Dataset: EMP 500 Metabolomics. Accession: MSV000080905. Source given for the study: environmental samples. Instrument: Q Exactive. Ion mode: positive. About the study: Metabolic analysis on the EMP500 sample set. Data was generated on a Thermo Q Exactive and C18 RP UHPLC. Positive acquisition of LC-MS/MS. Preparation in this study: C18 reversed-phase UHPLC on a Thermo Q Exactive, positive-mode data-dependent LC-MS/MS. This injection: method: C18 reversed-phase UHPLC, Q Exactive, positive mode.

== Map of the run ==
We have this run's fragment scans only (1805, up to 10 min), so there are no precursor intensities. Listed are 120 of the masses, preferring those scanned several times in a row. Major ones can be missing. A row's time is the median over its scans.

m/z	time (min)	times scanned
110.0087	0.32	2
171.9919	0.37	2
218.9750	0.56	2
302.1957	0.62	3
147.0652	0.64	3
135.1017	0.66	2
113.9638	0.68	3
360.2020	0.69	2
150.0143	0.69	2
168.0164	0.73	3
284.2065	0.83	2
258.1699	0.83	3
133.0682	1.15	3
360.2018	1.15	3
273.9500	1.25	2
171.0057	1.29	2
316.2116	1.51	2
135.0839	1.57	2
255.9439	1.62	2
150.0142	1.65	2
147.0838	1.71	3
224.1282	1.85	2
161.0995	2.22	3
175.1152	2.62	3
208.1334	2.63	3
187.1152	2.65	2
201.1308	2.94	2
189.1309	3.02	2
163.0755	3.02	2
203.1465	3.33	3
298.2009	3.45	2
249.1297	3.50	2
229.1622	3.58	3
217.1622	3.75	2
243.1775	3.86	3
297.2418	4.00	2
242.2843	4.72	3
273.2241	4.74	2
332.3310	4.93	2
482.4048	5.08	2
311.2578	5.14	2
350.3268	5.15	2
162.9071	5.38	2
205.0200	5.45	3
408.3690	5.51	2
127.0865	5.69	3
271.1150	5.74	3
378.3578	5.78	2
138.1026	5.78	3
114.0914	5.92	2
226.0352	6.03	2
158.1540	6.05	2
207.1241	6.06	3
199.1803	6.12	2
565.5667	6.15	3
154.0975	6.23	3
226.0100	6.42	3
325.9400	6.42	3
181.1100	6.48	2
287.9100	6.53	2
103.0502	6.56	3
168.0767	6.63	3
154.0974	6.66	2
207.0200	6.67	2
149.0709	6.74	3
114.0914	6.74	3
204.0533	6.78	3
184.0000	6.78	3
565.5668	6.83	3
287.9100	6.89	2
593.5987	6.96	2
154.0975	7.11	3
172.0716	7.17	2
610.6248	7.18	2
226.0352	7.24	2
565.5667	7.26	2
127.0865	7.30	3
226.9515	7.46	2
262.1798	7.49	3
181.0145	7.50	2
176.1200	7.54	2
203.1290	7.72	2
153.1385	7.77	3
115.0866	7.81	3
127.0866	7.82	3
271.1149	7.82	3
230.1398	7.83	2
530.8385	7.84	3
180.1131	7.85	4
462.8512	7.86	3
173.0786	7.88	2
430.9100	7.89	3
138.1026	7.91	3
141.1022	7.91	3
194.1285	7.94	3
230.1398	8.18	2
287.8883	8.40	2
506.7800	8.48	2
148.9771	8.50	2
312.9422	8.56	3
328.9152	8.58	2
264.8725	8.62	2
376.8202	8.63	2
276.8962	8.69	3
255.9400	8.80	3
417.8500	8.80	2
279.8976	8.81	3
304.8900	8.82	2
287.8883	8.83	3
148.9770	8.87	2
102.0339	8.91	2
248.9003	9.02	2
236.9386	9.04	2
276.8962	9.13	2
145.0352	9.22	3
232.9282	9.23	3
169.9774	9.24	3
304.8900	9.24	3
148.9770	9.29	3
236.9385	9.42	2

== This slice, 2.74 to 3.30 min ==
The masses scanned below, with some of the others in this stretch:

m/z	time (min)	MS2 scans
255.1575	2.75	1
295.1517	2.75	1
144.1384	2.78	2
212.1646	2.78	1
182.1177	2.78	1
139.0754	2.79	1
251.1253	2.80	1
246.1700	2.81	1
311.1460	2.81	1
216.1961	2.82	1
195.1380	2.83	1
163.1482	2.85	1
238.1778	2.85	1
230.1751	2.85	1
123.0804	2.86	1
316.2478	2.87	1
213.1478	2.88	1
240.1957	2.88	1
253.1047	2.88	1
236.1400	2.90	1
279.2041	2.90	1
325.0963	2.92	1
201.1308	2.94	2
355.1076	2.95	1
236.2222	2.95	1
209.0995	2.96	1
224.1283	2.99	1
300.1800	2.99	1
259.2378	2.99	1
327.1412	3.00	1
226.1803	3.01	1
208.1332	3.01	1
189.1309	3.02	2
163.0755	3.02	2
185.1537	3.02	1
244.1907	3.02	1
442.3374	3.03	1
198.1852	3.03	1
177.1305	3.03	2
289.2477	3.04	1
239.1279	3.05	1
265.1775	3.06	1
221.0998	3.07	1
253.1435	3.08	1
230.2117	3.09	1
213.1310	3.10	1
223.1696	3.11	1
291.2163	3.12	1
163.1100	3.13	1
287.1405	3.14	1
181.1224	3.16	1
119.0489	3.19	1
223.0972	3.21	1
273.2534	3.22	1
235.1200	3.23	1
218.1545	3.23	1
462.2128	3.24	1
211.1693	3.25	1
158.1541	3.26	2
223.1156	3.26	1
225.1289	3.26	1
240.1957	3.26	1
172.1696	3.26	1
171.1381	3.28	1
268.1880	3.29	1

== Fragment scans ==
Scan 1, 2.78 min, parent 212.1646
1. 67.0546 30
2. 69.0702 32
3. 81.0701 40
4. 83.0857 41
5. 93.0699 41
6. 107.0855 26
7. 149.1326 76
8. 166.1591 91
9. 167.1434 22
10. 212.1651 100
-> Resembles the [M+H-H2O]+ spectrum of Dodecanedioic acid (O=C(O)CCCCCCCCCCC(=O)O, m/z 213.1485); the precursor differs by +HN -O. Ion formula C12H22NO2+. Probably O replaced by NH (such as acid to amide); the site is not known. The link is tentative.
Peaks: 212.1651: C12H22NO2+ (precursor); 167.1434: C11H19O+ loss of CH3NO; 166.1591: C11H20N+ loss of CH2O2; 149.1326: C11H17+ loss of CH5NO2; 107.0855: C8H11+ loss of C4H11NO2; 93.0699: C7H9+ loss of C5H13NO2; 83.0857: C6H11+ loss of C6H11NO2; 81.0701: C6H9+ loss of C6H13NO2; 69.0702: C5H9+ loss of C7H13NO2; 67.0546: C5H7+ loss of C7H15NO2

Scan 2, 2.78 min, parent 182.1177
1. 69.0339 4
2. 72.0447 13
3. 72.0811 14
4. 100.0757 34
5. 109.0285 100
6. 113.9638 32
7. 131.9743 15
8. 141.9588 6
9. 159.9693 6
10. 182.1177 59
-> C10H16NO2+; most likely C10H15NO2 as [M+H]+. No structure assigned. (p = 0.96).
Candidates for C10H15NO2 [M+H]+, with the chance of each: N,N-diethyl-5-methylfuran-3-carboxamide, CCN(CC)C(=O)c1coc(C)c1, p=0.37; N,N-diethyl-2-methylfuran-3-carboxamide, CCN(CC)C(=O)c1ccoc1C, p=0.21; N,N-diethyl-3-methylfuran-2-carboxamide, CCN(CC)C(=O)c1occc1C, p=0.09; other, p=0.33
Peaks: 182.1177: C10H16NO2+ (precursor); 109.0285: C6H5O2+ loss of C4H11N; 100.0757: C5H10NO+ loss of C5H6O; 72.0811: C4H10N+ loss of C6H6O2; 72.0447: C3H6NO+ loss of C7H10O

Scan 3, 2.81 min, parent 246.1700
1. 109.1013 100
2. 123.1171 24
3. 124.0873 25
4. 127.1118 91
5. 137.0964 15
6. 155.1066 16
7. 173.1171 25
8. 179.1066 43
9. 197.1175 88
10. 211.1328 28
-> C12H24NO4+; most likely C12H20O4 as [M+NH4]+. No structure assigned. (p = 0.99).
Peaks: 211.1328: C12H19O3+ loss of H2O + NH3; 197.1175: C11H17O3+; 179.1066: C11H15O2+; 173.1171: C9H17O3+ loss of C3H7NO; 155.1066: C9H15O2+ loss of C3H9NO2; 137.0964: C9H13O+; 127.1118: C8H15O+ loss of C4H9NO3; 123.1171: C9H15+ loss of C3H9NO4; 109.1013: C8H13+ loss of C4H11NO4

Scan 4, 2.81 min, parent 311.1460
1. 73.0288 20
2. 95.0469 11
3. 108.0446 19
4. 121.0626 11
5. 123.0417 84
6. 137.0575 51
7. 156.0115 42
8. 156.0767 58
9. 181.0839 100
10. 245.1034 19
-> Possibly a dimer of the ion at 156.0767. Small ions: 156.0767 C6H10N3O2+, 108.0446 C6H6NO+, 73.0288 C3H5O2+.

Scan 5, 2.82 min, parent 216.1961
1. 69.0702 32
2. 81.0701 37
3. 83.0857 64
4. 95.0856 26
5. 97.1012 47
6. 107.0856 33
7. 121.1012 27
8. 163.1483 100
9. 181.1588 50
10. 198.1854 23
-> Composition C12H26NO2+; not identified further. (p = 1.00). Likely class: Fatty Acyls.
Peaks: 198.1854: C12H24NO+ loss of H2O; 181.1588: C12H21O+ loss of H2O + NH3; 163.1483: C12H19+ loss of 2 H2O + NH3; 121.1012: C9H13+; 107.0856: C8H11+; 97.1012: C7H13+ loss of C5H13NO2; 95.0856: C7H11+; 83.0857: C6H11+ loss of C6H15NO2; 81.0701: C6H9+; 69.0702: C5H9+ loss of C7H17NO2

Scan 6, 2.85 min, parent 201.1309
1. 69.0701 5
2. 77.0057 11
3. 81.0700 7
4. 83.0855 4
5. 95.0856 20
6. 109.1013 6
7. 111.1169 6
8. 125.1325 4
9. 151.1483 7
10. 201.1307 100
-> Composition C11H21OS+; not identified further. (p = 0.99).
Peaks: 201.1307: C11H21OS+ (precursor); 151.1483: C11H19+ loss of H2OS; 125.1325: C9H17+ loss of C2H4OS; 111.1169: C8H15+ loss of C3H6OS; 109.1013: C8H13+ loss of C3H8OS; 95.0856: C7H11+ loss of C4H10OS; 83.0855: C6H11+ loss of C5H10OS; 81.0700: C6H9+ loss of C5H12OS; 77.0057: C2H5OS+ loss of C9H16; 69.0701: C5H9+ loss of C6H12OS

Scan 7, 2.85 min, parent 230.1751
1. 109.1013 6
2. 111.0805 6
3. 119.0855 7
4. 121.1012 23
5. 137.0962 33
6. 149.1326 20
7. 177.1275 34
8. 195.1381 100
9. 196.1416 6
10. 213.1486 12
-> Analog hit: 2-((1S)-1-Hydroxypentyl)-4-methoxy-2,3-dihydropyran-6-one | CCCCC(O)C1CC(OC)=CC(=O)O1 | [M+NH4]+ | delta -1.9793 | +CH2 -O. Likely C12H20O3, observed as [M+NH4]+. Treat the relationship as a lead only.
Peaks: 213.1486: C12H21O3+ loss of NH3; 195.1381: C12H19O2+ loss of H2O + NH3; 177.1275: C12H17O+ loss of 2 H2O + NH3; 149.1326: C11H17+; 137.0962: C9H13O+; 121.1012: C9H13+; 119.0855: C9H11+; 111.0805: C7H11O+ loss of C5H13NO2; 109.1013: C8H13+ loss of C4H11NO3

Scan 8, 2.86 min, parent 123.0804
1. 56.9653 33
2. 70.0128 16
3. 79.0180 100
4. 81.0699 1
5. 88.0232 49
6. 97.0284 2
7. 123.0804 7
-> C8H11O+; most likely C8H10O as [M+H]+. No structure assigned. (p = 0.97).
Peaks: 123.0804: C8H11O+ (precursor); 79.0180: C5H3O+ loss of C3H8

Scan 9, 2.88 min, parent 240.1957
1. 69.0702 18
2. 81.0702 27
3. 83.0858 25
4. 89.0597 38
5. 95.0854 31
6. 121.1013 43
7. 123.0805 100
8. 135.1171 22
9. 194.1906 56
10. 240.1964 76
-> Composition C14H26NO2+; not identified further. (p = 0.93).
Peaks: 240.1964: C14H26NO2+ (precursor); 194.1906: C13H24N+ loss of CH2O2; 135.1171: C10H15+ loss of C4H11NO2; 123.0805: C8H11O+ loss of C6H15NO; 121.1013: C9H13+ loss of C5H13NO2; 95.0854: C7H11+ loss of C7H15NO2; 83.0858: C6H11+ loss of C8H15NO2; 81.0702: C6H9+ loss of C8H17NO2; 69.0702: C5H9+ loss of C9H17NO2

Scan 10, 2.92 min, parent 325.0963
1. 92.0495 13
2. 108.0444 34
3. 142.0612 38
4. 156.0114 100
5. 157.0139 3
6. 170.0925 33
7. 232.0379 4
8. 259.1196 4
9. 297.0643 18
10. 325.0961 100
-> C13H17N4O4S+; most likely C13H16N4O4S as [M+H]+. No structure assigned. (p = 1.00). Likely class: Benzene and substituted derivatives.
Candidates for C13H16N4O4S [M+H]+, with the chance of each: CCOc1nc(NS(=O)(=O)c2ccc(N)cc2)cc(OC)n1 (in silico), p=0.09; CCOc1cc(NS(=O)(=O)c2ccc(N)cc2)nc(OC)n1 (in silico), p=0.05; CCOc1cc(OC)nc(NS(=O)(=O)c2ccc(N)cc2)n1 (in silico), p=0.03; other, p=0.83
Peaks: 325.0961: C13H17N4O4S+ (precursor); 297.0643: C11H13N4O4S+ loss of C2H4; 170.0925: C7H12N3O2+ loss of C6H5NO2S; 156.0114: C6H6NO2S+ loss of C7H11N3O2; 142.0612: C5H8N3O2+ loss of C8H9NO2S; 108.0444: C6H6NO+; 92.0495: C6H6N+

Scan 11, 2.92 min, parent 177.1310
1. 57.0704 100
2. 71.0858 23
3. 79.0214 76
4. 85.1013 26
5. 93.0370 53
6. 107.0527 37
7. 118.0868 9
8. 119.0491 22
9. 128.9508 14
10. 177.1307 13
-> C9H21OS+; most likely C9H20OS as [M+H]+. No structure assigned. (p = 0.95).
Candidates for C9H20OS [M+H]+, with the chance of each: 1-hydroxysulfanylnonane, CCCCCCCCCSO, p=0.23; other, p=0.77
Peaks: 177.1307: C9H21OS+ (precursor); 107.0527: C4H11OS+ loss of C5H10; 93.0370: C3H9OS+ loss of C6H12; 85.1013: C6H13+ loss of C3H8OS; 79.0214: C2H7OS+ loss of C7H14; 71.0858: C5H11+ loss of C4H10OS; 57.0704: C4H9+ loss of C5H12OS

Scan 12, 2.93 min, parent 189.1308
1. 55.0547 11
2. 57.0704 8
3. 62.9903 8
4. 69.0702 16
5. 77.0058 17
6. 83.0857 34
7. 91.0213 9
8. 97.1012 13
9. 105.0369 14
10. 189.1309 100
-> C10H21OS+; most likely C10H20OS as [M+H]+. No structure assigned. (p = 0.91).
Peaks: 189.1309: C10H21OS+ (precursor); 105.0369: C4H9OS+ loss of C6H12; 97.1012: C7H13+ loss of C3H8OS; 91.0213: C3H7OS+ loss of C7H14; 83.0857: C6H11+ loss of C4H10OS; 77.0058: C2H5OS+ loss of C8H16; 69.0702: C5H9+ loss of C5H12OS; 62.9903: CH3OS+ loss of C9H18; 57.0704: C4H9+ loss of C6H12OS; 55.0547: C4H7+ loss of C6H14OS

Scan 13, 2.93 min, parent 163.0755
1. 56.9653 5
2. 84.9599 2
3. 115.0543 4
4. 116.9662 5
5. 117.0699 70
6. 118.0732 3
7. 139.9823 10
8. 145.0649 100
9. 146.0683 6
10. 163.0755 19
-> C10H11O2+; most likely C10H10O2 as [M+H]+. No structure assigned. (p = 0.97).
Peaks: 163.0755: C10H11O2+ (precursor); 145.0649: C10H9O+ loss of H2O; 117.0699: C9H9+ loss of CH2O2

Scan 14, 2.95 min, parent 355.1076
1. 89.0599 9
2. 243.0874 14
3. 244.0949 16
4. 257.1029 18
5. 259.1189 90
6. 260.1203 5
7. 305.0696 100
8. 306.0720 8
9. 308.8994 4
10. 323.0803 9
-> C14H19N4O5S+; most likely C14H18N4O5S as [M+H]+. No structure assigned. (p = 0.96).
Peaks: 323.0803: C13H15N4O4S+ loss of CH4O; 305.0696: C13H13N4O3S+; 259.1189: C13H15N4O2+ loss of CH4O3S; 257.1029: C13H13N4O2+; 244.0949: C12H12N4O2+•; 243.0874: C12H11N4O2+; 89.0599: C4H9O2+

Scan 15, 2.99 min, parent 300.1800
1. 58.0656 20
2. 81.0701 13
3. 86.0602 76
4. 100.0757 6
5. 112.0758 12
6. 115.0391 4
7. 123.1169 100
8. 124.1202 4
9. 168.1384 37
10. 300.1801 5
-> Composition C15H26NO5+; not identified further. (p = 1.00).
Peaks: 300.1801: C15H26NO5+ (precursor); 168.1384: C10H18NO+ loss of C5H8O4; 123.1169: C9H15+ loss of C6H11NO5; 112.0758: C6H10NO+ loss of C9H16O4; 100.0757: C5H10NO+; 86.0602: C4H8NO+; 81.0701: C6H9+; 58.0656: C3H8N+

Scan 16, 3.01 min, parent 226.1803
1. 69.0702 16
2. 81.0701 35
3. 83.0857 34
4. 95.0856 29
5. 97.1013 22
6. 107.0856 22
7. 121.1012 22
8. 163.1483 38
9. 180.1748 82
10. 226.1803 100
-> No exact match. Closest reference: FA 13:1;O2 ([M+H-H2O]+ 227.1642), shifted by -0.9840 (+HN -O). That gives C13H24NO2+. Most simply O replaced by NH (such as acid to amide), position undetermined. The scaffold is a hypothesis.
Peaks: 226.1803: C13H24NO2+ (precursor); 180.1748: C12H22N+ loss of CH2O2; 163.1483: C12H19+ loss of CH5NO2; 121.1012: C9H13+ loss of C4H11NO2; 107.0856: C8H11+ loss of C5H13NO2; 97.1013: C7H13+ loss of C6H11NO2; 95.0856: C7H11+ loss of C6H13NO2; 83.0857: C6H11+ loss of C7H13NO2; 81.0701: C6H9+ loss of C7H15NO2; 69.0702: C5H9+ loss of C8H15NO2

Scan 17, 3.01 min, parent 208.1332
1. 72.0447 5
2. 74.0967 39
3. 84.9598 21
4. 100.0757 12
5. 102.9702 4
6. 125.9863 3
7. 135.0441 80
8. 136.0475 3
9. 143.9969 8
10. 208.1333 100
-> Composition C12H18NO2+; not identified further. (p = 1.00).
Peaks: 208.1333: C12H18NO2+ (precursor); 135.0441: C8H7O2+ loss of C4H11N; 100.0757: C5H10NO+ loss of C7H8O; 74.0967: C4H12N+ loss of C8H6O2; 72.0447: C3H6NO+ loss of C9H12O

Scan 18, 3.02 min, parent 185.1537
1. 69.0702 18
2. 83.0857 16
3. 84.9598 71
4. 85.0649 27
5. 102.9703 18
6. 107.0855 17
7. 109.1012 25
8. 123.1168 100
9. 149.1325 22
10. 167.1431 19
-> C11H21O2+; most likely C11H20O2 as [M+H]+. No structure assigned. (p = 0.93).
Candidates for C11H20O2 [M+H]+, with the chance of each: undecane-2,9-dione, CCC(=O)CCCCCCC(C)=O, p=0.10; CCC(=O)C1(C)CC(O)CC1(C)C, p=0.04; other, p=0.86
Peaks: 167.1431: C11H19O+ loss of H2O; 149.1325: C11H17+ loss of 2 H2O; 123.1168: C9H15+ loss of C2H6O2; 109.1012: C8H13+ loss of C3H8O2; 107.0855: C8H11+; 85.0649: C5H9O+ loss of C6H12O; 83.0857: C6H11+ loss of C5H10O2; 69.0702: C5H9+ loss of C6H12O2

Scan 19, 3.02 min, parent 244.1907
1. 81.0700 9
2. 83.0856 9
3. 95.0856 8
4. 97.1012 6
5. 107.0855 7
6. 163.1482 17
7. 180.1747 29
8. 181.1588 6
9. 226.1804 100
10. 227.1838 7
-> C13H26NO3+; most likely C13H25NO3 as [M+H]+. No structure assigned. (p = 0.99). Likely class: Fatty Acyls.
Candidates for C13H25NO3 [M+H]+, with the chance of each: 13-amino-13-oxotridecanoic acid, NC(=O)CCCCCCCCCCCC(=O)O (in silico), p=0.21; other, p=0.79
Peaks: 226.1804: C13H24NO2+ loss of H2O; 181.1588: C12H21O+ loss of CH5NO2; 180.1747: C12H22N+ loss of CH2O2 + H2O; 163.1482: C12H19+; 107.0855: C8H11+; 97.1012: C7H13+ loss of C6H13NO3; 95.0856: C7H11+ loss of C6H15NO3; 83.0856: C6H11+ loss of C7H15NO3; 81.0700: C6H9+ loss of C7H17NO3

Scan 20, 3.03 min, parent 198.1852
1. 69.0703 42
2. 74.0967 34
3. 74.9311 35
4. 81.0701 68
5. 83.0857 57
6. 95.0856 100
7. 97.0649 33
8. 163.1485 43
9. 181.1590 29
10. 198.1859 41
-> Composition C12H24NO+; not identified further. (p = 1.00).
Peaks: 198.1859: C12H24NO+ (precursor); 181.1590: C12H21O+ loss of NH3; 163.1485: C12H19+ loss of H2O + NH3; 97.0649: C6H9O+ loss of C6H15N; 95.0856: C7H11+ loss of C5H13NO; 83.0857: C6H11+ loss of C6H13NO; 81.0701: C6H9+ loss of C6H15NO; 69.0703: C5H9+ loss of C7H15NO

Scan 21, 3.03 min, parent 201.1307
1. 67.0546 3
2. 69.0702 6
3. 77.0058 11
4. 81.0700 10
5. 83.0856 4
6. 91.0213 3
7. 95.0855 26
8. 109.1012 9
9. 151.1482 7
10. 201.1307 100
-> Composition C11H21OS+; not identified further. (p = 0.99).
Peaks: 201.1307: C11H21OS+ (precursor); 151.1482: C11H19+ loss of H2OS; 109.1012: C8H13+ loss of C3H8OS; 95.0855: C7H11+ loss of C4H10OS; 91.0213: C3H7OS+ loss of C8H14; 83.0856: C6H11+ loss of C5H10OS; 81.0700: C6H9+ loss of C5H12OS; 77.0058: C2H5OS+ loss of C9H16; 69.0702: C5H9+ loss of C6H12OS; 67.0546: C5H7+ loss of C6H14OS

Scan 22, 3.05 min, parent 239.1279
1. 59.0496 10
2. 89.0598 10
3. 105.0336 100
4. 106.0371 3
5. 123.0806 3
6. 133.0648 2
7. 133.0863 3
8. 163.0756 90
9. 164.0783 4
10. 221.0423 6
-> C13H19O4+; most likely C13H18O4 as [M+H]+. No structure assigned. (p = 0.98).
Candidates for C13H18O4 [M+H]+, with the chance of each: 2-[2-(2-methoxyethoxy)ethoxy]-1-phenylethanone, COCCOCCOCC(=O)c1ccccc1, p=0.14; 1-(2-hydroxypropoxy)propan-2-yl benzoate, CC(O)COCC(C)OC(=O)c1ccccc1, p=0.09; other, p=0.77
Peaks: 163.0756: C10H11O2+ loss of C3H8O2; 105.0336: C7H5O+ loss of C6H14O3; 89.0598: C4H9O2+ loss of C9H10O2; 59.0496: C3H7O+ loss of C10H12O3

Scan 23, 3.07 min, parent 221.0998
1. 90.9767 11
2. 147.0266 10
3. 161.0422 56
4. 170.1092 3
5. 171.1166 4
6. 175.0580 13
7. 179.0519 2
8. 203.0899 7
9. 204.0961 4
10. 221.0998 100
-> C13H17OS+; most likely C13H16OS as [M+H]+. No structure assigned. (p = 0.93).
Peaks: 221.0998: C13H17OS+ (precursor); 203.0899: C13H15S+ loss of H2O; 175.0580: C11H11S+ loss of C2H6O; 171.1166: C13H15+ loss of H2OS; 161.0422: C10H9S+ loss of C3H8O; 147.0266: C9H7S+ loss of C4H10O

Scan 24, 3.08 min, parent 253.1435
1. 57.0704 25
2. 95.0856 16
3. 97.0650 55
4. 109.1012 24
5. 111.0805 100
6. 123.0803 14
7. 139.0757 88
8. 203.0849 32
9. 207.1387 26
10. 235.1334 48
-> C14H21O4+; most likely C14H20O4 as [M+H]+. No structure assigned. (p = 0.95).
Peaks: 235.1334: C14H19O3+ loss of H2O; 207.1387: C13H19O2+ loss of CH2O2; 139.0757: C8H11O2+ loss of C6H10O2; 123.0803: C8H11O+ loss of C6H10O3; 111.0805: C7H11O+ loss of C7H10O3; 109.1012: C8H13+ loss of C6H8O4; 97.0650: C6H9O+ loss of C8H12O3; 95.0856: C7H11+ loss of C7H10O4; 57.0704: C4H9+ loss of C10H12O4

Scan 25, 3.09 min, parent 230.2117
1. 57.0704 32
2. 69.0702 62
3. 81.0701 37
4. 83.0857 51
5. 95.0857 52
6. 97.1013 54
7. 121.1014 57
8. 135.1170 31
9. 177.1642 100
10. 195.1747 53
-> Composition C13H28NO2+; not identified further. (p = 0.99). Likely class: Fatty Acyls.
Peaks: 195.1747: C13H23O+ loss of H2O + NH3; 177.1642: C13H21+ loss of 2 H2O + NH3; 135.1170: C10H15+; 121.1014: C9H13+; 97.1013: C7H13+ loss of C6H15NO2; 95.0857: C7H11+; 83.0857: C6H11+ loss of C7H17NO2; 81.0701: C6H9+; 69.0702: C5H9+ loss of C8H19NO2; 57.0704: C4H9+ loss of C9H19NO2

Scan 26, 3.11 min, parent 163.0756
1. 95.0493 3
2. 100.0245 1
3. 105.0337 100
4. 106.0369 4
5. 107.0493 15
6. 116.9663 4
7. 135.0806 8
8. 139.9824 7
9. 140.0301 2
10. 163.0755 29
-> Composition C10H11O2+; not identified further. May be an in-source fragment. (p = 1.00).
Peaks: 163.0755: C10H11O2+ (precursor); 135.0806: C9H11O+ loss of CO; 107.0493: C7H7O+ loss of C3H4O; 105.0337: C7H5O+ loss of C3H6O

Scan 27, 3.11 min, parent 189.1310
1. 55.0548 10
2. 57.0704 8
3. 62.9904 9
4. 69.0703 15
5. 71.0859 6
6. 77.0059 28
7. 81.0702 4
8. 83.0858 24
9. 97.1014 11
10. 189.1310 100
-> C10H21OS+; most likely C10H20OS as [M+H]+. No structure assigned. (p = 0.91).
Peaks: 189.1310: C10H21OS+ (precursor); 97.1014: C7H13+ loss of C3H8OS; 83.0858: C6H11+ loss of C4H10OS; 81.0702: C6H9+; 77.0059: C2H5OS+ loss of C8H16; 71.0859: C5H11+ loss of C5H10OS; 69.0703: C5H9+ loss of C5H12OS; 62.9904: CH3OS+ loss of C9H18; 57.0704: C4H9+ loss of C6H12OS; 55.0548: C4H7+ loss of C6H14OS

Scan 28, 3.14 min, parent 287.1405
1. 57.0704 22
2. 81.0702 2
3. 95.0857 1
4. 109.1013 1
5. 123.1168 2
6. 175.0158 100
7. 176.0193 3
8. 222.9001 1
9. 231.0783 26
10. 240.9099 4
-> C14H24O4P+; most likely C14H23O4P as [M+H]+. No structure assigned. (p = 0.99).
Peaks: 231.0783: C10H16O4P+ loss of C4H8; 175.0158: C6H8O4P+ loss of C8H16; 57.0704: C4H9+

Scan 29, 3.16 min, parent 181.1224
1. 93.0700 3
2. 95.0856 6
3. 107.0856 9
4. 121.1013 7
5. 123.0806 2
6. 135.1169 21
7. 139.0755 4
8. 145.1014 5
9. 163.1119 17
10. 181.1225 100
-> Neutral formula C11H16O2 ([M+H]+); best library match Dihydroactinidiolide, SMILES CC1(C)CCCC2(C)OC(=O)C=C12.
Peaks: 181.1225: C11H17O2+ (precursor); 163.1119: C11H15O+ loss of H2O; 145.1014: C11H13+ loss of 2 H2O; 139.0755: C8H11O2+ loss of C3H6; 135.1169: C10H15+ loss of CH2O2; 123.0806: C8H11O+ loss of C3H6O; 121.1013: C9H13+ loss of C2H4O2; 107.0856: C8H11+ loss of C3H6O2; 95.0856: C7H11+ loss of C4H6O2; 93.0700: C7H9+ loss of C4H8O2

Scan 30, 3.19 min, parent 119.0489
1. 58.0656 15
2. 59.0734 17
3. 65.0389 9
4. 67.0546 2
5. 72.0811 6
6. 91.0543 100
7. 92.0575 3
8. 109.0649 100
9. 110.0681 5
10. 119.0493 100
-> Composition C8H7O+; not identified further.

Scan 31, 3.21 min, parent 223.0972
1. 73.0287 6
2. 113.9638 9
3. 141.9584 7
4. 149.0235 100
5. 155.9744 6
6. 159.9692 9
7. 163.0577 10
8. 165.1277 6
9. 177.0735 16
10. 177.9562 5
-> C12H15O4+; most likely C12H14O4 as [M+H]+. No structure assigned. (p = 0.91). Likely class: Benzene and substituted derivatives.
Candidates for C12H14O4 [M+H]+, with the chance of each: Monobutyl phthalate, CCCCOC(=O)c1ccccc1C(=O)O, p=0.12; Diethyl phthalate, CCOC(=O)c1ccccc1C(=O)OCC, p=0.06; other, p=0.82
Peaks: 149.0235: C8H5O3+ loss of C4H10O; 73.0287: C3H5O2+ loss of C9H10O2

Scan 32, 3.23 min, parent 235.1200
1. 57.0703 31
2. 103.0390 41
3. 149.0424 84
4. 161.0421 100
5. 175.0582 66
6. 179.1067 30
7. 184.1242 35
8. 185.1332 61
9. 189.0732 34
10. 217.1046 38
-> Small ions: 57.0703 C4H9+.

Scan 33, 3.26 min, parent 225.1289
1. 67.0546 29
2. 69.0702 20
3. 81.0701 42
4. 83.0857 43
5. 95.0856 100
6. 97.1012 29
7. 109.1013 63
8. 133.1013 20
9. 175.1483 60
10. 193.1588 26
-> Ion formula probably C11H22NaOS+. Another ion of the same compound would help confirm this. (p = 0.82).
Peaks: 109.1013: C8H13+; 97.1012: C7H13+ loss of C4H9NaOS; 95.0856: C7H11+; 83.0857: C6H11+ loss of C5H11NaOS; 81.0701: C6H9+; 69.0702: C5H9+ loss of C6H13NaOS; 67.0546: C5H7+

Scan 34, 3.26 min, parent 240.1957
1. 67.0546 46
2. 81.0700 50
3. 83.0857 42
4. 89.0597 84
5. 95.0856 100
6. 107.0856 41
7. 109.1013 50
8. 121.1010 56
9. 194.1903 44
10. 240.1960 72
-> Composition C14H26NO2+; not identified further. (p = 0.93).
Peaks: 240.1960: C14H26NO2+ (precursor); 194.1903: C13H24N+ loss of CH2O2; 121.1010: C9H13+ loss of C5H13NO2; 109.1013: C8H13+ loss of C6H13NO2; 107.0856: C8H11+ loss of C6H15NO2; 95.0856: C7H11+ loss of C7H15NO2; 83.0857: C6H11+ loss of C8H15NO2; 81.0700: C6H9+ loss of C8H17NO2; 67.0546: C5H7+ loss of C9H19NO2

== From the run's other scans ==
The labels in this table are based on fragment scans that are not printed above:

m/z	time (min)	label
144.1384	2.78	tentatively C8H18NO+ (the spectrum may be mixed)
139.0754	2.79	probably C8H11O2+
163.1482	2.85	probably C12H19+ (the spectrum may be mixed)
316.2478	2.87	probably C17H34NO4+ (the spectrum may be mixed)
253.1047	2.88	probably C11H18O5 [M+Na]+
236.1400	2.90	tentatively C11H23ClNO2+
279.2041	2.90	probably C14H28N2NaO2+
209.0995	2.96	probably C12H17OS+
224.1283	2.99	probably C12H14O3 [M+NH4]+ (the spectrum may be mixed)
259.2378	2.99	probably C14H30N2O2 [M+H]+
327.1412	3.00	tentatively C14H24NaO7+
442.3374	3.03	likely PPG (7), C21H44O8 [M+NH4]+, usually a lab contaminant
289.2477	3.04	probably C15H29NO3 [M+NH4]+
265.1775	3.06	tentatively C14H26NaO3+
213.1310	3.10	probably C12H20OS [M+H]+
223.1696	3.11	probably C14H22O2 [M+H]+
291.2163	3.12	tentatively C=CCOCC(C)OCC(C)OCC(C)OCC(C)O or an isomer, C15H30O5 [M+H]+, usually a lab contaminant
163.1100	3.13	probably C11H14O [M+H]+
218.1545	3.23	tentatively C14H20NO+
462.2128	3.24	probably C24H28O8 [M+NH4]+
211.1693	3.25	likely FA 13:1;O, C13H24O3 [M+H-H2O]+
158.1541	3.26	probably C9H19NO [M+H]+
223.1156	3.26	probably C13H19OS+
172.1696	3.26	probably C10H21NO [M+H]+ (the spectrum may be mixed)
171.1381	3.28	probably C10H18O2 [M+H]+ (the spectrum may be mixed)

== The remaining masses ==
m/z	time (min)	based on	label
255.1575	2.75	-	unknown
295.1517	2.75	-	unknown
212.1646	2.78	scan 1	C12H22NO2+
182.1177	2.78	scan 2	probably C10H15NO2 [M+H]+
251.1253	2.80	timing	probably [M+Na]+ of the molecule that gives 246.1700 (C12H20O4)
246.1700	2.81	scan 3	probably C12H20O4 [M+NH4]+
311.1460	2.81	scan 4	unknown
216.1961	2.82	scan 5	C12H26NO2+
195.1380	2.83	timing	probably [M+H-H2O]+ of the molecule that gives 230.1751 (C12H20O3)
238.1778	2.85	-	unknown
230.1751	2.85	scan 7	probably C12H20O3 [M+NH4]+
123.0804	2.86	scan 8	probably C8H10O [M+H]+
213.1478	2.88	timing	probably [M+H]+ of the molecule that gives 230.1751 (C12H20O3)
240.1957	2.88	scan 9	C14H26NO2+
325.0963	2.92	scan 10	probably C13H16N4O4S [M+H]+
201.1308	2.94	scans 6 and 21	C11H21OS+
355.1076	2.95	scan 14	probably C14H18N4O5S [M+H]+
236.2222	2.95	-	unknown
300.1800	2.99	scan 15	C15H26NO5+
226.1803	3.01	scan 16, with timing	probably [M+H-H2O]+ of the molecule that gives 244.1907 (C13H25NO3)
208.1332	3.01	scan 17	C12H18NO2+
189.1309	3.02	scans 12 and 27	probably C10H20OS [M+H]+
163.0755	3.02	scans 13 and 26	probably C10H10O2 [M+H]+
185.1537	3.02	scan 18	probably C11H20O2 [M+H]+
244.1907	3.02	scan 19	probably C13H25NO3 [M+H]+
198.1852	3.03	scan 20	C12H24NO+
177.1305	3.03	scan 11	probably C9H20OS [M+H]+
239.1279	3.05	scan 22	probably C13H18O4 [M+H]+
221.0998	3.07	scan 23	probably C13H16OS [M+H]+
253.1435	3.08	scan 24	probably C14H20O4 [M+H]+
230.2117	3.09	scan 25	C13H28NO2+
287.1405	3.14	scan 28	probably C14H23O4P [M+H]+
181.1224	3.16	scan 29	putatively Dihydroactinidiolide, C11H16O2 [M+H]+
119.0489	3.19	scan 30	probably C8H7O+
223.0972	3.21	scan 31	probably C12H14O4 [M+H]+
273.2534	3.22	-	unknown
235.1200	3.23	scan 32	unknown
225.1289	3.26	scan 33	tentatively C11H22NaOS+
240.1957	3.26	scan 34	C14H26NO2+
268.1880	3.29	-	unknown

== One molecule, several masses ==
- At 2.81 min, 2 masses probably come from one molecule, C12H20O4: 246.1700 [M+NH4]+ and 251.1253 [M+Na]+.
- At 2.85 min, 3 masses probably come from one molecule, C12H20O3: 230.1751 [M+NH4]+, 213.1478 [M+H]+ and 195.1380 [M+H-H2O]+.
- At 3.02 min, 2 masses probably come from one molecule, C13H25NO3: 244.1907 [M+H]+ and 226.1803 [M+H-H2O]+.